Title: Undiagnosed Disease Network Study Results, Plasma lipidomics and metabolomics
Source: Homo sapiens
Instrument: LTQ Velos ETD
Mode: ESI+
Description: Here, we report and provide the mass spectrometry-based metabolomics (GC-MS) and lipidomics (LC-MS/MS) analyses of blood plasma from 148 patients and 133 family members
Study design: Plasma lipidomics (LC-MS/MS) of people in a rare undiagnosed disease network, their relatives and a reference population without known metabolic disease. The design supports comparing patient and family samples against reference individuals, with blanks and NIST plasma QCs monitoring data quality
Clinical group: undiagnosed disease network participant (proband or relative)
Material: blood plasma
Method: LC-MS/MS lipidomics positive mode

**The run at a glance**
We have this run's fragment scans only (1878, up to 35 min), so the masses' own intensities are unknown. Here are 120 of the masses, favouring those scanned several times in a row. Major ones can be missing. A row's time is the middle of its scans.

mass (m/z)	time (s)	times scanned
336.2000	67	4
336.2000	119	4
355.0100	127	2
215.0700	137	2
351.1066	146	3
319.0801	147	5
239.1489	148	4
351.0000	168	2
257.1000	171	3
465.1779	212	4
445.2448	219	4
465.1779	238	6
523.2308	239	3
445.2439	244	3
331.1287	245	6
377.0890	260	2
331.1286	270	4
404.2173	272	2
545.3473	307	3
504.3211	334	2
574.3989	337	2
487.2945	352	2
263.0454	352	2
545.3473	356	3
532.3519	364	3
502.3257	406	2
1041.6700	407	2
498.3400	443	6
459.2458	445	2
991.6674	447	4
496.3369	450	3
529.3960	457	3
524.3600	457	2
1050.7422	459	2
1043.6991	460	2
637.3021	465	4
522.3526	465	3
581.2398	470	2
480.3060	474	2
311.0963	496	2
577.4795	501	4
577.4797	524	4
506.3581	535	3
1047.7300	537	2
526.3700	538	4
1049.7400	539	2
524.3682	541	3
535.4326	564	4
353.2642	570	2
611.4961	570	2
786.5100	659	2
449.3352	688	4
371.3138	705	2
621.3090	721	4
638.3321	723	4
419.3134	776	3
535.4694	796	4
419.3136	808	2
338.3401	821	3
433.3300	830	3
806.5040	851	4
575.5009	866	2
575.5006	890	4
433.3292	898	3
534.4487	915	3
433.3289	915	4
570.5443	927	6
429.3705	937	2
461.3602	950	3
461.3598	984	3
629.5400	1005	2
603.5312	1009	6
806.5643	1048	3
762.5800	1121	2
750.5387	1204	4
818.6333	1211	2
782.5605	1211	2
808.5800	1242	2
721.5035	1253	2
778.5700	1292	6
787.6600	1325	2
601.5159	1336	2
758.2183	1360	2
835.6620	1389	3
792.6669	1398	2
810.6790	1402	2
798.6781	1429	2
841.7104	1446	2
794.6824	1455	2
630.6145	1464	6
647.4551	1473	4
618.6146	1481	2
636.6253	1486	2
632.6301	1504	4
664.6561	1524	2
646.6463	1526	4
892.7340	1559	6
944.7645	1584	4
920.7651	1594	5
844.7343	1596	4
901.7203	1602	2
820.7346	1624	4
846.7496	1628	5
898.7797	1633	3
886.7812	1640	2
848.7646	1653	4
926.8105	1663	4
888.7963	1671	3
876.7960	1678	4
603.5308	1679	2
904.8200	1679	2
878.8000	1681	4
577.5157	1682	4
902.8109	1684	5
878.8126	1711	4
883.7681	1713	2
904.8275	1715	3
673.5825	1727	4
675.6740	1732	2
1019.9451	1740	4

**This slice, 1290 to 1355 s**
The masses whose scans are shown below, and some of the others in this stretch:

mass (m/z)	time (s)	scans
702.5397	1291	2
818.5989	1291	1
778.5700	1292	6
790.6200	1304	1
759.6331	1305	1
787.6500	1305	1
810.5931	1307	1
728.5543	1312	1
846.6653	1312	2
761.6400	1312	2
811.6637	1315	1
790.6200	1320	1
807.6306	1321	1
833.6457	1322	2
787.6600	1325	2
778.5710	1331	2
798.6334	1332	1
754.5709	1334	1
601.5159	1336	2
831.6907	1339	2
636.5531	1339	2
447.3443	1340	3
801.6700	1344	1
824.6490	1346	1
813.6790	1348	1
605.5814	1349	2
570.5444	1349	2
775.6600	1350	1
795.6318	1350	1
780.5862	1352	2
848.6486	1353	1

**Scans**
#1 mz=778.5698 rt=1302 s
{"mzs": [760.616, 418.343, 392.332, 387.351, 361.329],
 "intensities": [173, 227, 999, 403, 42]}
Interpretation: Composition C45H81NO7P+; not identified further. This scan alone may not settle the call.

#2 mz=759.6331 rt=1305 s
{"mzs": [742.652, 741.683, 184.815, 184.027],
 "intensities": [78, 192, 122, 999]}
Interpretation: Likely formula C43H87N2O6P ([M+H]+, ion C43H88N2O6P+). Class: Sphingolipids.
Peaks:
184.027 = C8H9O3P+•

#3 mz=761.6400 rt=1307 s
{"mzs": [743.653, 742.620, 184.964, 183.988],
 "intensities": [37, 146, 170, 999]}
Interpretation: Tentatively the lipid SM 38:1;O2 (C43H87N2O6P, [M+H]+). What was isolated is the M+2 isotope of that ion.

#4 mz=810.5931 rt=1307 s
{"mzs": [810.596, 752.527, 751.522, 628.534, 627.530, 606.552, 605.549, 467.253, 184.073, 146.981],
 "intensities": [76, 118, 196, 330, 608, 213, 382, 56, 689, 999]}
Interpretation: Ion formula probably C44H86NNaO8P+. This scan alone may not settle the call.
Peaks:
810.596 = C44H86NNaO8P+ precursor
751.522 = C41H77NaO8P+ (loss of C3H9N)
605.549 = C39H73O4+
467.253 = C23H41NaO6P+
146.981 = C2H5NaO4P+

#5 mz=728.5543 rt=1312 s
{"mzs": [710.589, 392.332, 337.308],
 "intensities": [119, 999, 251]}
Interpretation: Ion formula probably C41H79NO7P+. This scan alone may not settle the call.

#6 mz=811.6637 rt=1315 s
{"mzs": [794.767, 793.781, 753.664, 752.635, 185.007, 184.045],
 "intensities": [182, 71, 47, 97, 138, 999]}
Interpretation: Ion formula probably C47H92N2O6P+. This scan alone may not settle the call.

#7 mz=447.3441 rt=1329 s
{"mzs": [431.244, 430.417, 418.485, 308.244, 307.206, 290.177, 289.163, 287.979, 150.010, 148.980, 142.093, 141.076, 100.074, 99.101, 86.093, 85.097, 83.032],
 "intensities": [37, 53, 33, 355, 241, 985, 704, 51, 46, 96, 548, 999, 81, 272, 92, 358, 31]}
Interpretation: Ion formula probably C28H47O4+. This scan alone may not settle the call. Some main peaks are unassigned, so the spectrum may be mixed.

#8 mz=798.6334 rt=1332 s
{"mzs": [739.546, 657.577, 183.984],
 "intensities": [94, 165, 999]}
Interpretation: Ion formula probably C46H89NO7P+. This scan alone may not settle the call. Some main peaks are unassigned, so the spectrum may be mixed.

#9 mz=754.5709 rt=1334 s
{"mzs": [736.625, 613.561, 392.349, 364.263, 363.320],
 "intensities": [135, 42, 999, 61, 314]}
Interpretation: Ion formula probably C43H81NO7P+. This scan alone may not settle the call.

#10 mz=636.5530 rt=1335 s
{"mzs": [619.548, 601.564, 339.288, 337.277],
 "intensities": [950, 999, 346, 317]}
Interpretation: Ion formula probably C39H74NO5+.

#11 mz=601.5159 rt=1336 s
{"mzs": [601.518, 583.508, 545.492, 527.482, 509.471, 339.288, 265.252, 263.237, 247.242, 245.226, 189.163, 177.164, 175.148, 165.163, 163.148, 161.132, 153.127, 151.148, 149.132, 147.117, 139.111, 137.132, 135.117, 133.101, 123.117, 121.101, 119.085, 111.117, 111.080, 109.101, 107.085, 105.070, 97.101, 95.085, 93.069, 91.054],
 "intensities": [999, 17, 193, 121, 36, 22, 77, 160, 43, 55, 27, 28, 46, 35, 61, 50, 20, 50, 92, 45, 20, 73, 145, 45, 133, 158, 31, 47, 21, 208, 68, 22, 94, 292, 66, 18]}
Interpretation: Likely formula C39H70O5 ([M+H-H2O]+, ion C39H69O4+).
Peaks:
601.518 = C39H69O4+ precursor
583.508 = C39H67O3+ (loss of H2O)
545.492 = C36H65O3+ (loss of C3H4O)
527.482 = C36H63O2+ (loss of C3H6O2)
509.471 = C36H61O+ (loss of C3H8O3)
339.288 = C21H39O3+
265.252 = C18H33O+
263.237 = C18H31O+
247.242 = C18H31+
245.226 = C18H29+
189.163 = C14H21+
177.164 = C13H21+
175.148 = C13H19+
165.163 = C12H21+
163.148 = C12H19+
161.132 = C12H17+
153.127 = C10H17O+
151.148 = C11H19+
149.132 = C11H17+
147.117 = C11H15+
139.111 = C9H15O+
137.132 = C10H17+
135.117 = C10H15+
133.101 = C10H13+
123.117 = C9H15+
121.101 = C9H13+
119.085 = C9H11+
111.117 = C8H15+
111.080 = C7H11O+
109.101 = C8H13+
107.085 = C8H11+
105.070 = C8H9+
97.101 = C7H13+
95.085 = C7H11+
93.069 = C7H9+
91.054 = C7H7+

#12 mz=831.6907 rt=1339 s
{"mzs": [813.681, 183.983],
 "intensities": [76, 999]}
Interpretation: Ion formula probably C47H96N2O7P+. This scan alone may not settle the call. Some main peaks are unassigned, so the spectrum may be mixed.

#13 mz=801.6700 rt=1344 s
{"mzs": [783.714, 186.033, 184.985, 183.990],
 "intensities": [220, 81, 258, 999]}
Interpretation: Ion formula probably C46H92N2O6P+. What was isolated is the M+2 isotope of that ion.

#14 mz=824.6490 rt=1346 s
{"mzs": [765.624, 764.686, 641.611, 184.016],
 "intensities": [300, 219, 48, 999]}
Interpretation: Composition C48H91NO7P+; not identified further. This scan alone may not settle the call.

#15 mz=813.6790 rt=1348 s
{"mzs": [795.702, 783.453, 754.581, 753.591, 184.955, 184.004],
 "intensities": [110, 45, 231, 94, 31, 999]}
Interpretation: Ion formula probably C47H94N2O6P+. This scan alone may not settle the call.

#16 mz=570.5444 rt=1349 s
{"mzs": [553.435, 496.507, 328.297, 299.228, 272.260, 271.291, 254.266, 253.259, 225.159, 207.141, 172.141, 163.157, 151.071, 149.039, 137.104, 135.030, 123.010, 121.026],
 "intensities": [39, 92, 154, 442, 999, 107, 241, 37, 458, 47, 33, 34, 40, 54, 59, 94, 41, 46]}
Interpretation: Ion formula probably C35H72NO4+. This scan alone may not settle the call.

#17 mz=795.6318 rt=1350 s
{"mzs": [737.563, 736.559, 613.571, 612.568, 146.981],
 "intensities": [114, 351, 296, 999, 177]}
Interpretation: Likely formula C44H89N2O6P ([M+Na]+, ion C44H89N2NaO6P+).
Peaks:
736.559 = C41H80NNaO6P+ (loss of C3H9N)
146.981 = C2H5NaO4P+

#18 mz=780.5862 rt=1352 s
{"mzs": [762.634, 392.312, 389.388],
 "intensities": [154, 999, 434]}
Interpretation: Ion formula probably C45H83NO7P+. This scan alone may not settle the call.

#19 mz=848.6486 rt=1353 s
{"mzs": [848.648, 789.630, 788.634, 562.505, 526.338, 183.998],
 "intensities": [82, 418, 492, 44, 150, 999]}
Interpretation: Ion formula probably C50H91NO7P+. This scan alone may not settle the call. Some main peaks are unassigned, so the spectrum may be mixed.

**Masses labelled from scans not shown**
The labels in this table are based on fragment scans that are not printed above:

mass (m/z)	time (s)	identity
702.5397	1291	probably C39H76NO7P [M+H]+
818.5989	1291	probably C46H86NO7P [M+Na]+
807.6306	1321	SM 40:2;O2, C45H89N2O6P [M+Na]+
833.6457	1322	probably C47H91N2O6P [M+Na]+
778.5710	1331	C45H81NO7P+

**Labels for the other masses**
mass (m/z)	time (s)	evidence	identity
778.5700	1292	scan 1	probably C45H81NO7P+
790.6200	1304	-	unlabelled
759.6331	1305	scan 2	probably C43H87N2O6P [M+H]+
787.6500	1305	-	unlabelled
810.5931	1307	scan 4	tentatively C44H86NNaO8P+
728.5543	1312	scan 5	tentatively C41H79NO7P+
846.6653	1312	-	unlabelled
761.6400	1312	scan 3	perhaps an isotope peak of C43H88N2O6P+
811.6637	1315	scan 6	tentatively C47H92N2O6P+
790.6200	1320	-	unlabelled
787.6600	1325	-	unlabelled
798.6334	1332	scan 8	tentatively C46H89NO7P+ (the spectrum may be mixed)
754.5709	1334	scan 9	tentatively C43H81NO7P+
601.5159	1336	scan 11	probably C39H70O5 [M+H-H2O]+
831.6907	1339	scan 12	tentatively C47H96N2O7P+ (the spectrum may be mixed)
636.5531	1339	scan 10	tentatively C39H74NO5+
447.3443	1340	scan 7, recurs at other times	tentatively C28H47O4+ (the spectrum may be mixed) (perhaps background, or a peak's tail)
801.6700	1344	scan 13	perhaps an isotope peak of C46H92N2O6P+
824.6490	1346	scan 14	probably C48H91NO7P+
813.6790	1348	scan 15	tentatively C47H94N2O6P+
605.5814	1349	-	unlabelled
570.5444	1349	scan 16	tentatively C35H72NO4+
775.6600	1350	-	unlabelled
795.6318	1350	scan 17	probably C44H89N2O6P [M+Na]+
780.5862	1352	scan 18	tentatively C45H83NO7P+
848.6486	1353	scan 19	tentatively C50H91NO7P+ (the spectrum may be mixed)